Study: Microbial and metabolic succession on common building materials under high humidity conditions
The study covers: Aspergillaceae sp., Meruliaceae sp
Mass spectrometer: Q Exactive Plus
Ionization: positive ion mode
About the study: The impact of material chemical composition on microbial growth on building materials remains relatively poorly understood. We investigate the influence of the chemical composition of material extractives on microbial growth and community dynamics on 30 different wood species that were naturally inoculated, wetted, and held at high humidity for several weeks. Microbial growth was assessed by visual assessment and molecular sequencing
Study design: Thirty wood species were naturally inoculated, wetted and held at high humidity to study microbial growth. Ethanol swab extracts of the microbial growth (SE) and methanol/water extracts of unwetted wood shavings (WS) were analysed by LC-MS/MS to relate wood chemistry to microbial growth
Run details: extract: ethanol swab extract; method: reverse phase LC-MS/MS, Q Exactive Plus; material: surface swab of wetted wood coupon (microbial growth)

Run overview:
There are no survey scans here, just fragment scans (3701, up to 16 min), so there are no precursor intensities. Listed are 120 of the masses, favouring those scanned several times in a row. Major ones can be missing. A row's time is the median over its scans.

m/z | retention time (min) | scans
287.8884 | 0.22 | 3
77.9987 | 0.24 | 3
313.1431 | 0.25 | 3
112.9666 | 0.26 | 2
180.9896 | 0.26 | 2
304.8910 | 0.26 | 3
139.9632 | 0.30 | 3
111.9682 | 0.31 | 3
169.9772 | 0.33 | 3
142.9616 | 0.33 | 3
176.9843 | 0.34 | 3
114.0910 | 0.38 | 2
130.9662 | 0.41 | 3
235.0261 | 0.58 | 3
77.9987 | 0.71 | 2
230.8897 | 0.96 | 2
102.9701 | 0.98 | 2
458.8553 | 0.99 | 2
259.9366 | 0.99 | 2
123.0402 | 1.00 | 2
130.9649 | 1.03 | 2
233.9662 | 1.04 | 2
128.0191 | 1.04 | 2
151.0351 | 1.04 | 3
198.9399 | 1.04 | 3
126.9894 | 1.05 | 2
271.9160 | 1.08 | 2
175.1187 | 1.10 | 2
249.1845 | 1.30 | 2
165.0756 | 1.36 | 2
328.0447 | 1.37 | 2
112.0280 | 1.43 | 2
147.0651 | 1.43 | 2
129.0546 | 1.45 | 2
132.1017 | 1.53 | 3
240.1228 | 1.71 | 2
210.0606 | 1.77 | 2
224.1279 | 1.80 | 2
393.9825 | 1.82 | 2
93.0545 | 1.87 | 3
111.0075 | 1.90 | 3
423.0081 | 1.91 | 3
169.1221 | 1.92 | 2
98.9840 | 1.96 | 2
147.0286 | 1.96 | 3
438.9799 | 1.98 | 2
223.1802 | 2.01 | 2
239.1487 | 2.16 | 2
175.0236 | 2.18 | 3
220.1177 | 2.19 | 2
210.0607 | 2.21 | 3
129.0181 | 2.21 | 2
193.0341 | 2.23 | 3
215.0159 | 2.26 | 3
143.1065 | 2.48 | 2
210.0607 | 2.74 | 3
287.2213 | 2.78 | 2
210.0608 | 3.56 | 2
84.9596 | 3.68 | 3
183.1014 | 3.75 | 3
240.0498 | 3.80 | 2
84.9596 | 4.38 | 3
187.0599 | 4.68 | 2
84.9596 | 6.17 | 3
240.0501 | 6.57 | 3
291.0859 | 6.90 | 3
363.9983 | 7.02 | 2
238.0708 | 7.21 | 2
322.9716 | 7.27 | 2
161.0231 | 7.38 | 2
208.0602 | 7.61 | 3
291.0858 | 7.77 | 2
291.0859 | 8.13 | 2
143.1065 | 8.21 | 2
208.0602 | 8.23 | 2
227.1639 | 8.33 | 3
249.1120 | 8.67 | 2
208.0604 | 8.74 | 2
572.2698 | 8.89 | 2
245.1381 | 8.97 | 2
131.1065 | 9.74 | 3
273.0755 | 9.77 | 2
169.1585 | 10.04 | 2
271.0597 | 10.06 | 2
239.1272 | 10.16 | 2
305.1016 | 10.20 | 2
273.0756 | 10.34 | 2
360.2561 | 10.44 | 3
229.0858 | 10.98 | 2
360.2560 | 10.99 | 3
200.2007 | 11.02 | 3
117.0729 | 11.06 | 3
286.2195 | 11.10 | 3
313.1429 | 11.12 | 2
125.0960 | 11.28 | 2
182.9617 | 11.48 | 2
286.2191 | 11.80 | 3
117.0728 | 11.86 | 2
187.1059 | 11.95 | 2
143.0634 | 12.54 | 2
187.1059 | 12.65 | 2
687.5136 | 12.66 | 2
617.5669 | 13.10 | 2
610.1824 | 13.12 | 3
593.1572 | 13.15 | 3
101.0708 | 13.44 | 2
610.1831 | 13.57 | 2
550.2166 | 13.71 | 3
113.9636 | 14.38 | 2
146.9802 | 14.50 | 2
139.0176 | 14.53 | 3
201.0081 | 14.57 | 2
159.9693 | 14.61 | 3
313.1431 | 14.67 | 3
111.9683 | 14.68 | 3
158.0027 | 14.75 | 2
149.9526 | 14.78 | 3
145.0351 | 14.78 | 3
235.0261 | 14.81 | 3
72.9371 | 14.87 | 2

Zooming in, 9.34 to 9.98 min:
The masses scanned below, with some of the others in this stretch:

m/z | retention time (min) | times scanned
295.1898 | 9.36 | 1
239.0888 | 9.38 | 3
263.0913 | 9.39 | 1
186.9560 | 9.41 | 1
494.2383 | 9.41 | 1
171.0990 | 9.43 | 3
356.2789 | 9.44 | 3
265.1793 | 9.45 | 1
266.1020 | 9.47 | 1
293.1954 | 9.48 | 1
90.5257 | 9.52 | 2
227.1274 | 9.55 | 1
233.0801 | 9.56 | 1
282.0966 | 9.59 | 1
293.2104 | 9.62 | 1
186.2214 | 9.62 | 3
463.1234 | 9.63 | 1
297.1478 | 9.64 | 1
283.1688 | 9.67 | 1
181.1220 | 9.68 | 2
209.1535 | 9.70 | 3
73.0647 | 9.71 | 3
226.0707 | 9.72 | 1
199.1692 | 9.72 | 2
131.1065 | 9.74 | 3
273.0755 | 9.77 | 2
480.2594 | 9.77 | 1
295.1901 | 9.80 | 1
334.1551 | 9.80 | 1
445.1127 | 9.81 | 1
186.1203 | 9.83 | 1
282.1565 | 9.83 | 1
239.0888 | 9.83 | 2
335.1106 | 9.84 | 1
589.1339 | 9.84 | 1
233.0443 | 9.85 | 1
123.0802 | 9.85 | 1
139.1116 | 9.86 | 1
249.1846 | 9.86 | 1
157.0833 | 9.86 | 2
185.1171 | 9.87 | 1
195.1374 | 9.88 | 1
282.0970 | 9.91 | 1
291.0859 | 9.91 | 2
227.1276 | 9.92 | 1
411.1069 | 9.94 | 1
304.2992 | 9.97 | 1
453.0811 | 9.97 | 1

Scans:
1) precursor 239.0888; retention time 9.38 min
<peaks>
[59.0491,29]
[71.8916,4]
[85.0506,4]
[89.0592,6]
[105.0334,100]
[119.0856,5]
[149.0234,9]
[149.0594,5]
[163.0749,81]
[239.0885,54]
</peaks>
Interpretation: [M+Na]+ of C10H16O5; best candidate, uncertain: Lactone G (AA-DEG), O=C1CCCCC(=O)OCCOCCO1. Another ion of the same compound would help confirm this.
Fragment ions:
  239.0885 = C10H16NaO5+ precursor
  163.0749 = C10H11O2+
  149.0594 = C9H9O2+
  119.0856 = C9H11+
  105.0334 = C7H5O+
  89.0592 = C4H9O2+
  59.0491 = C3H7O+

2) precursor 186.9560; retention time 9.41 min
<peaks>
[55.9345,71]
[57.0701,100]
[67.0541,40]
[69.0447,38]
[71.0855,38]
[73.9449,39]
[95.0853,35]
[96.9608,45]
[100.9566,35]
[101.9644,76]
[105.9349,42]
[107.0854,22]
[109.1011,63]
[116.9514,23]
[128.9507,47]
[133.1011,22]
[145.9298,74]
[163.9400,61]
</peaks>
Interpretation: Likely inorganic or metal-containing ion. This scan alone may not settle the call.

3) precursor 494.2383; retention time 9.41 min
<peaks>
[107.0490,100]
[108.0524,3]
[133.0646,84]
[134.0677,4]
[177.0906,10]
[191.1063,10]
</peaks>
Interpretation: [M+NH4]+, C25H32O9, O=C(CCc1ccc(O)cc1)CC(CCc1ccc(O)cc1)OC1OC(CO)C(O)C(O)C1O, 1,7-bis(4-hydroxyphenyl)-5-[(2R,3R,4S,5S,6R)-3,4,5-trihydroxy-6-(hydroxymethyl)oxan-2-yl]oxyheptan-3-one [level 2] A positional isomer or stereoisomer could give the same spectrum.
Fragment ions:
  191.1063 = C12H15O2+
  177.0906 = C11H13O2+
  133.0646 = C9H9O+
  107.0490 = C7H7O+

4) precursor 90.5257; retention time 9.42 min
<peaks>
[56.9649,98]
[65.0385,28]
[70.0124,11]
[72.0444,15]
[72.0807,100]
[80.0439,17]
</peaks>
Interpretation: Unknown.

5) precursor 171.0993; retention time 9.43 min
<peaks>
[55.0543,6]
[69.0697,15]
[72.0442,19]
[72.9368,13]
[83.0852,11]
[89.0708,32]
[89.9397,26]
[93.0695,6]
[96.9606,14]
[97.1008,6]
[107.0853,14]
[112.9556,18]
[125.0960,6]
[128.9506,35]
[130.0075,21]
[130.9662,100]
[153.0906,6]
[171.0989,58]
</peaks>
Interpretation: The ion is C7H16NaO3+. Another ion of the same compound would help confirm this. Much of the strong signal is not assigned to this ion.

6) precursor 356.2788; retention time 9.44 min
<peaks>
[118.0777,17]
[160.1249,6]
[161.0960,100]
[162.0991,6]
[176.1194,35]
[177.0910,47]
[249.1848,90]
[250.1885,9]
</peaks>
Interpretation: [M+NH4]+ of C20H34O4; best candidate, uncertain: 1,4-bis(2-tert-butylperoxypropan-2-yl)benzene, CC(C)(C)OOC(C)(C)c1ccc(C(C)(C)OOC(C)(C)C)cc1.
Chance of each structure for C20H34O4 [M+NH4]+:
  0.57 1,4-bis(2-tert-butylperoxypropan-2-yl)benzene, CC(C)(C)OOC(C)(C)c1ccc(C(C)(C)OOC(C)(C)C)cc1
  0.43 none of these
Fragment ions:
  177.0910 = C11H13O2+
  176.1194 = C12H16O+•
  161.0960 = C11H13O+
  118.0777 = C9H10+•

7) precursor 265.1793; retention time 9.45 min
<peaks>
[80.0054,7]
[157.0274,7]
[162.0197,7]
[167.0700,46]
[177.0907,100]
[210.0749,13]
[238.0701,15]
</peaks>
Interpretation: Best ion formula, uncertain: C16H25O3+.
Fragment ions:
  177.0907 = C11H13O2+ loss of C5H12O
  167.0700 = C9H11O3+ loss of C7H14

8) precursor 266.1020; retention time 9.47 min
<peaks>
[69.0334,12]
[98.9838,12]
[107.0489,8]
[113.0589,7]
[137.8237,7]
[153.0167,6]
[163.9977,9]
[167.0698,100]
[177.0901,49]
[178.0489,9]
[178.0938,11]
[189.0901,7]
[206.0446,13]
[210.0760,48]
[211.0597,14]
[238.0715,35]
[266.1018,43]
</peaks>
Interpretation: The ion is C13H16NO5+.
Fragment ions:
  266.1018 = C13H16NO5+ precursor
  238.0715 = C11H12NO5+ loss of C2H4
  211.0597 = C10H11O5+ loss of C3H5N
  210.0760 = C10H12NO4+ loss of C3H4O
  206.0446 = C10H8NO4+ loss of C3H8O
  189.0901 = C12H13O2+ loss of CH3NO3
  178.0489 = C9H8NO3+ loss of C4H8O2
  177.0901 = C11H13O2+ loss of C2H3NO3
  167.0698 = C9H11O3+ loss of C4H5NO2
  113.0589 = C6H9O2+
  107.0489 = C7H7O+
  69.0334 = C4H5O+

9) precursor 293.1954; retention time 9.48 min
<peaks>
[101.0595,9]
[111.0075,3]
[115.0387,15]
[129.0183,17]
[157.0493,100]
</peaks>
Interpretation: By mass alone: 101.0595 C5H9O2+.

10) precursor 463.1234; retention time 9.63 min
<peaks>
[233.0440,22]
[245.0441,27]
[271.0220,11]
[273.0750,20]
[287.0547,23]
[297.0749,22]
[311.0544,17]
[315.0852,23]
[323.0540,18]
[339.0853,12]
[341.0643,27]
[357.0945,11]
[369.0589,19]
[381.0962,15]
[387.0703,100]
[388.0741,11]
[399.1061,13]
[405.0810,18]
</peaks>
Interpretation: The ion is C22H23O11+.
Fragment ions:
  405.0810 = C19H17O10+ loss of C3H6O
  399.1061 = C21H19O8+ loss of CH2O2 + H2O
  387.0703 = C19H15O9+ loss of C3H8O2
  381.0962 = C21H17O7+
  369.0589 = C19H13O8+
  341.0643 = C18H13O7+
  339.0853 = C19H15O6+
  315.0852 = C17H15O6+
  311.0544 = C17H11O6+
  297.0749 = C17H13O5+
  287.0547 = C15H11O6+
  273.0750 = C15H13O5+
  245.0441 = C13H9O5+
  233.0440 = C12H9O5+

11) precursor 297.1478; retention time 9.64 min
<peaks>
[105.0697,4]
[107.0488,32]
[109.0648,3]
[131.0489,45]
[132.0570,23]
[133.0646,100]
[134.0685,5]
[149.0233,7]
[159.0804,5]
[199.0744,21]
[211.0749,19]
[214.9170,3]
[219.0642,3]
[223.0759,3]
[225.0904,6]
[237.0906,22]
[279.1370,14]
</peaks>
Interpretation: C19H21O3+; most likely C19H20O3 as [M+H]+. No structure assigned.
Chance of each structure for C19H20O3 [M+H]+:
  0.09 acerogenin C, O=C1CCCCc2ccc(O)c(c2)Oc2ccc(cc2)CC1
  0.05 Acerogenin L, O=C1CCCCc2ccc(cc2)Oc2cc(ccc2O)CC1
  0.86 none of these
Fragment ions:
  279.1370 = C19H19O2+ loss of H2O
  237.0906 = C16H13O2+ loss of C3H8O
  225.0904 = C15H13O2+ loss of C4H8O
  211.0749 = C14H11O2+ loss of C5H10O
  199.0744 = C13H11O2+ loss of C6H10O
  159.0804 = C11H11O+
  149.0233 = C8H5O3+
  133.0646 = C9H9O+
  132.0570 = C9H8O+•
  131.0489 = C9H7O+
  107.0488 = C7H7O+

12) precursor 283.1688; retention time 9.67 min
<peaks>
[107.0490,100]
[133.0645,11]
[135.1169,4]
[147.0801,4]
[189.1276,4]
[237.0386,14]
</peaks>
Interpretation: The ion is C19H23O2+.
Chance of each structure for C19H24O3 [M+H-H2O]+:
  0.10 Centrolobol, Oc1ccc(CCCCC(O)CCc2ccc(O)cc2)cc1
  0.90 none of these
Fragment ions:
  189.1276 = C13H17O+ loss of C6H6O
  147.0801 = C10H11O+
  133.0645 = C9H9O+
  107.0490 = C7H7O+

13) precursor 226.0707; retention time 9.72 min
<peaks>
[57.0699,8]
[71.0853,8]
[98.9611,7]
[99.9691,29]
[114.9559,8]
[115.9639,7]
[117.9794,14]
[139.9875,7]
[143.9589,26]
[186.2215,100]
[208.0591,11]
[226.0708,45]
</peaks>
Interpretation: Mass differences fit H2O to 208.0591. By mass alone: 57.0699 C4H9+.

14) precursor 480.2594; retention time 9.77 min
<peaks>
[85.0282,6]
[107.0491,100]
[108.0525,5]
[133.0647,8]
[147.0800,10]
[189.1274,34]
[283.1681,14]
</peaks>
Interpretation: 2-[1,7-bis(4-hydroxyphenyl)heptan-3-yloxy]-6-(hydroxymethyl)oxane-3,4,5-triol, C25H34O8, [M+NH4]+, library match (level 2). SMILES C1(O)C(O)C(CO)OC(OC(CCCCc2ccc(O)cc2)CCc2ccc(O)cc2)C1O Regioisomers cannot be ruled out by MS2.
Fragment ions:
  283.1681 = C19H23O2+
  189.1274 = C13H17O+
  147.0800 = C10H11O+
  133.0647 = C9H9O+
  107.0491 = C7H7O+
  85.0282 = C4H5O2+

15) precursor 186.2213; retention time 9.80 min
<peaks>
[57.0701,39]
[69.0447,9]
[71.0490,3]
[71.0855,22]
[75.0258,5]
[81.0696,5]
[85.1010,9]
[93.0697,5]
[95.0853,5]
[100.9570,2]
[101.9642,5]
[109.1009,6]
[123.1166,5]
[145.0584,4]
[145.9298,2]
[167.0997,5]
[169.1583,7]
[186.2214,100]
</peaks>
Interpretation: The ion is C12H28N+.
Fragment ions:
  186.2214 = C12H28N+ precursor
  85.1010 = C6H13+
  71.0855 = C5H11+
  57.0701 = C4H9+

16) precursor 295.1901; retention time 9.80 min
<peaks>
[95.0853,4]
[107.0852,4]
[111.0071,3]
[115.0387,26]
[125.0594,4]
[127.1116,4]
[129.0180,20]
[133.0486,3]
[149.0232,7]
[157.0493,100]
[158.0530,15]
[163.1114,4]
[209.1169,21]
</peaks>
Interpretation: C17H27O4+; most likely C17H26O4 as [M+H]+. No structure assigned.
Fragment ions:
  209.1169 = C12H17O3+ loss of C5H10O
  163.1114 = C11H15O+
  157.0493 = C7H9O4+
  149.0232 = C8H5O3+
  129.0180 = C5H5O4+
  127.1116 = C8H15O+
  115.0387 = C5H7O3+
  95.0853 = C7H11+

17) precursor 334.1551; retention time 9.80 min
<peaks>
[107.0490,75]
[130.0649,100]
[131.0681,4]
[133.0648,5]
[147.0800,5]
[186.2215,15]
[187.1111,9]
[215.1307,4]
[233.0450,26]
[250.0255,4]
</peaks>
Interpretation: C20H20N3O2+; most likely C20H19N3O2 as [M+H]+. No structure assigned.
Fragment ions:
  187.1111 = C13H15O+
  147.0800 = C10H11O+
  133.0648 = C9H9O+
  130.0649 = C9H8N+
  107.0490 = C7H7O+

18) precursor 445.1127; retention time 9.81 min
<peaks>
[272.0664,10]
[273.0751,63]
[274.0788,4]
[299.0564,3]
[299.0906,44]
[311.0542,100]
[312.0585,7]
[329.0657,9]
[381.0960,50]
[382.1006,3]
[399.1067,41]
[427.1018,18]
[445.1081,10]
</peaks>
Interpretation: C22H21O10+; most likely C22H20O10 as [M+H]+. No structure assigned.
Fragment ions:
  445.1081 = C22H21O10+ precursor
  427.1018 = C22H19O9+ loss of H2O
  399.1067 = C21H19O8+ loss of CH2O2
  381.0960 = C21H17O7+ loss of CH2O2 + H2O
  329.0657 = C17H13O7+
  311.0542 = C17H11O6+
  299.0906 = C17H15O5+
  273.0751 = C15H13O5+

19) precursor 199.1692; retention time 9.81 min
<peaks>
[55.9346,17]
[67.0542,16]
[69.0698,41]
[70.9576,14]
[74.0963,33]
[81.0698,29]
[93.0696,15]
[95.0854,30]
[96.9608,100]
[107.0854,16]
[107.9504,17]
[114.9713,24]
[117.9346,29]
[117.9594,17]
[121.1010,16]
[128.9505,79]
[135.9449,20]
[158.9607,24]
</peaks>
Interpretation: C12H23O2+; most likely C12H22O2 as [M+H]+. No structure assigned. Much of the strong signal is not assigned to this ion.

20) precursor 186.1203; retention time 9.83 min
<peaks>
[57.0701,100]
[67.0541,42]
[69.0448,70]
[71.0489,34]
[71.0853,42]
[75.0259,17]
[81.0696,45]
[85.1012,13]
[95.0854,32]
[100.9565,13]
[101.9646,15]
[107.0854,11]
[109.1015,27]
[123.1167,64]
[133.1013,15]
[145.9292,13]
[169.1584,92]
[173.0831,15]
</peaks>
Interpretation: Best ion formula, uncertain: C10H17O3+. The selected precursor is its M+1 isotope peak.

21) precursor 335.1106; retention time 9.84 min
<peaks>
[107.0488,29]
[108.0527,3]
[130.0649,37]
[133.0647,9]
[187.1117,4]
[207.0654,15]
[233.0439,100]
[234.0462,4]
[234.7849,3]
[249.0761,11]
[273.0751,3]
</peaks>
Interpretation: By mass alone: 130.0649 C9H8N+, 107.0488 C7H7O+. Often a marker: 130.0649 (indole methylene); isomers are possible.

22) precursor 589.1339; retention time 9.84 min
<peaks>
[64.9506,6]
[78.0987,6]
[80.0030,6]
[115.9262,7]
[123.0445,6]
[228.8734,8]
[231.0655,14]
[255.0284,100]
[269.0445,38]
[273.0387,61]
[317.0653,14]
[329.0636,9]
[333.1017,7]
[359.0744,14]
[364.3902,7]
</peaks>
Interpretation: Tentative formulas, best first: C31H25O12+ 0.75. Top candidate: [M+H]+ of C31H24O12. Under C31H25O12+: assigned product ions: 359.0744 C18H15O8+, 317.0653 C16H13O7+, 273.0387 C14H9O6+, 269.0445 C15H9O5+, 231.0655 C13H11O4+, 123.0445 C7H7O2+.

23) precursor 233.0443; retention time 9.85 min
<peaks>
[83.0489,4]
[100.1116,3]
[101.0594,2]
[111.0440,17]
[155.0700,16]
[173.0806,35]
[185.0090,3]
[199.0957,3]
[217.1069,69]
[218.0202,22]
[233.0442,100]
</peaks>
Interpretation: C12H9O5+; most likely C12H8O5 as [M+H]+. No structure assigned.

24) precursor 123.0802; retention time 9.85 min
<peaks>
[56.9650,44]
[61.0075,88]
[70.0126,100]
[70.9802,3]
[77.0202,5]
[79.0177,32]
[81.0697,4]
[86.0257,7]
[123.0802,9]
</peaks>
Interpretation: C8H11O+; most likely C8H10O as [M+H]+. No structure assigned. Much of the strong signal is not assigned to this ion.

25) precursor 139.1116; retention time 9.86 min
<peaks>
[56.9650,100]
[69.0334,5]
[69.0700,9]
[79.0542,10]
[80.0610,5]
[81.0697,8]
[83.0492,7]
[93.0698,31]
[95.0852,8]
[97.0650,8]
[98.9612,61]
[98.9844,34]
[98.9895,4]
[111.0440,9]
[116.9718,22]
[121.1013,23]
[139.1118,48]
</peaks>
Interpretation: The ion is C9H15O+. Much of the strong signal is not assigned to this ion.

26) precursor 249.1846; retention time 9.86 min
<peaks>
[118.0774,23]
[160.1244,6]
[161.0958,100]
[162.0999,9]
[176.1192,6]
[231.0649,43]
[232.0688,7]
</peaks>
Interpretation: C16H25O2+; most likely C16H24O2 as [M+H]+. No structure assigned.
Fragment ions:
  161.0958 = C11H13O+ loss of C5H12O
  118.0774 = C9H10+•

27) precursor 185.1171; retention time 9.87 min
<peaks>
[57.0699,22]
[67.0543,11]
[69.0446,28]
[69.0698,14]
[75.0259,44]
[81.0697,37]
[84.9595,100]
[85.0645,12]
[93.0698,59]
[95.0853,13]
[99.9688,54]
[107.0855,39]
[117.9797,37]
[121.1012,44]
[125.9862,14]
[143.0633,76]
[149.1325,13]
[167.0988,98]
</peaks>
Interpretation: Best ion formula, uncertain: C10H17O3+. This scan alone may not settle the call. Much of the strong signal is not assigned to this ion.

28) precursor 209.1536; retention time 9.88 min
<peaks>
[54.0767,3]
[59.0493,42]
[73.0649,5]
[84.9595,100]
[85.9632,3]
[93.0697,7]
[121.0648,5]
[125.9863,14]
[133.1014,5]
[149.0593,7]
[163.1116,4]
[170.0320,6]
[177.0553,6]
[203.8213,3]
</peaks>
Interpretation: The ion is C13H21O2+. This scan alone may not settle the call. Much of the strong signal is not assigned to this ion.

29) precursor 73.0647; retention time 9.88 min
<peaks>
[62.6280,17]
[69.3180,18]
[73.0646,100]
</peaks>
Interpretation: The ion is C4H9O+. This scan alone may not settle the call.

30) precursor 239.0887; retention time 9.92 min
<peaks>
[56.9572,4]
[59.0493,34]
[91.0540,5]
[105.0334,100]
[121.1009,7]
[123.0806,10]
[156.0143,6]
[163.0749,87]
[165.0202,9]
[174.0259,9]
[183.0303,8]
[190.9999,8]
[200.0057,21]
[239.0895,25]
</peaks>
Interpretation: [M+Na]+ of C10H16O5; best candidate, uncertain: Lactone G (AA-DEG), O=C1CCCCC(=O)OCCOCCO1. Another ion of the same compound would help confirm this.
Fragment ions:
  239.0895 = C10H16NaO5+ precursor
  163.0749 = C10H11O2+
  123.0806 = C8H11O+
  121.1009 = C9H13+
  105.0334 = C7H5O+
  91.0540 = C7H7+
  59.0493 = C3H7O+

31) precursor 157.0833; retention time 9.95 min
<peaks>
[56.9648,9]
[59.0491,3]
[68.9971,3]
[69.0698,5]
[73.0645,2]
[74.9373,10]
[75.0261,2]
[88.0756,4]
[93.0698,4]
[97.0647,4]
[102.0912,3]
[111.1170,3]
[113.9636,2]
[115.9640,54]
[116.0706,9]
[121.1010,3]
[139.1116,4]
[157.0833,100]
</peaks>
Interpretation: Best ion formula, uncertain: C6H14NaO3+. This spectrum alone may not be enough to confirm it.

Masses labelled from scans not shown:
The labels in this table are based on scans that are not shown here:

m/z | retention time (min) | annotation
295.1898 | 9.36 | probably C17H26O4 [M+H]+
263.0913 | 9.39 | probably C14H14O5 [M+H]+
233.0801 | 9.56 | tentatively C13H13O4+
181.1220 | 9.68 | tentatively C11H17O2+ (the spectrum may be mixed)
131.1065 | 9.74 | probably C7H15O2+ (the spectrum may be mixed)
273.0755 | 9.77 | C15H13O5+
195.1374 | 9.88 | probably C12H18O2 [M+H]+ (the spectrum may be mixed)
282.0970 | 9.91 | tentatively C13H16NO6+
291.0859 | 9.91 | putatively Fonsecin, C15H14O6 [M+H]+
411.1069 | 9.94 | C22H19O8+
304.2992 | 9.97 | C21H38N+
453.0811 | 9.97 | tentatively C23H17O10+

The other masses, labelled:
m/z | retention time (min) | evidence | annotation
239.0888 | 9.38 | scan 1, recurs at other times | tentatively Lactone G (AA-DEG), C10H16O5 [M+Na]+, usually a lab contaminant (perhaps background, or a peak's tail)
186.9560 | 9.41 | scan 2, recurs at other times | probably an inorganic or metal-containing ion (perhaps background, or a peak's tail)
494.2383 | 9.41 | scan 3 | putatively 1,7-bis(4-hydroxyphenyl)-5-[(2R,3R,4S,5S,6R)-3,4,5-trihydroxy-6-(hydroxymethyl)oxan-2-yl]oxyheptan-3-one or an isomer, C25H32O9 [M+NH4]+
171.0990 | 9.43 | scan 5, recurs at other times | probably C7H16NaO3+ (the spectrum may be mixed) (perhaps background, or a peak's tail)
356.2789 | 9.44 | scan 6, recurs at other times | tentatively 1,4-bis(2-tert-butylperoxypropan-2-yl)benzene, C20H34O4 [M+NH4]+, usually a lab contaminant (perhaps background, or a peak's tail)
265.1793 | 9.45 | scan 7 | tentatively C16H25O3+
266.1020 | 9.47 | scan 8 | C13H16NO5+
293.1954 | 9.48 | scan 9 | unassigned
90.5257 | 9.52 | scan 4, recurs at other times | unassigned (perhaps background, or a peak's tail)
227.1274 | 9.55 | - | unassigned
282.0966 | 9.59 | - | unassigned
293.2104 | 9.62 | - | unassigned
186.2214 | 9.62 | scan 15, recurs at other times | C12H28N+ (perhaps background, or a peak's tail)
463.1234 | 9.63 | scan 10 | C22H23O11+
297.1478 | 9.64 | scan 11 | probably C19H20O3 [M+H]+
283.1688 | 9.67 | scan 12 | C19H23O2+
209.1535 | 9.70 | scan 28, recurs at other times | probably C13H21O2+ (the spectrum may be mixed) (perhaps background, or a peak's tail)
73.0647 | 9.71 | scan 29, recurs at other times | probably C4H9O+ (perhaps background, or a peak's tail)
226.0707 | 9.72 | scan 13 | unassigned
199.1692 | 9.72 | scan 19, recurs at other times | probably C12H22O2 [M+H]+ (the spectrum may be mixed) (perhaps background, or a peak's tail)
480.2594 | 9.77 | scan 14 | putatively 2-[1,7-bis(4-hydroxyphenyl)heptan-3-yloxy]-6-(hydroxymethyl)oxane-3,4,5-triol or an isomer, C25H34O8 [M+NH4]+
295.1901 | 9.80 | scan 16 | probably C17H26O4 [M+H]+
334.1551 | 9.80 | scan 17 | probably C20H19N3O2 [M+H]+
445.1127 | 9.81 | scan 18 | probably C22H20O10 [M+H]+
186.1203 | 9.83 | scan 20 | perhaps an isotope peak of C10H17O3+
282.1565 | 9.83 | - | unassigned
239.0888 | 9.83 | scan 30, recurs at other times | tentatively Lactone G (AA-DEG), C10H16O5 [M+Na]+, usually a lab contaminant (perhaps background, or a peak's tail)
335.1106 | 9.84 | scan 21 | unassigned
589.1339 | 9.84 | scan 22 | unassigned
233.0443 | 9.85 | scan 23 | probably C12H8O5 [M+H]+
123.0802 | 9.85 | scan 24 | probably C8H10O [M+H]+ (the spectrum may be mixed)
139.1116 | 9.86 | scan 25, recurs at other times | probably C9H15O+ (the spectrum may be mixed) (perhaps background, or a peak's tail)
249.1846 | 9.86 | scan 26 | probably C16H24O2 [M+H]+
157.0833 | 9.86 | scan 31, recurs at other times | tentatively C6H14NaO3+ (perhaps background, or a peak's tail)
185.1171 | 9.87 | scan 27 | tentatively C10H17O3+ (the spectrum may be mixed)
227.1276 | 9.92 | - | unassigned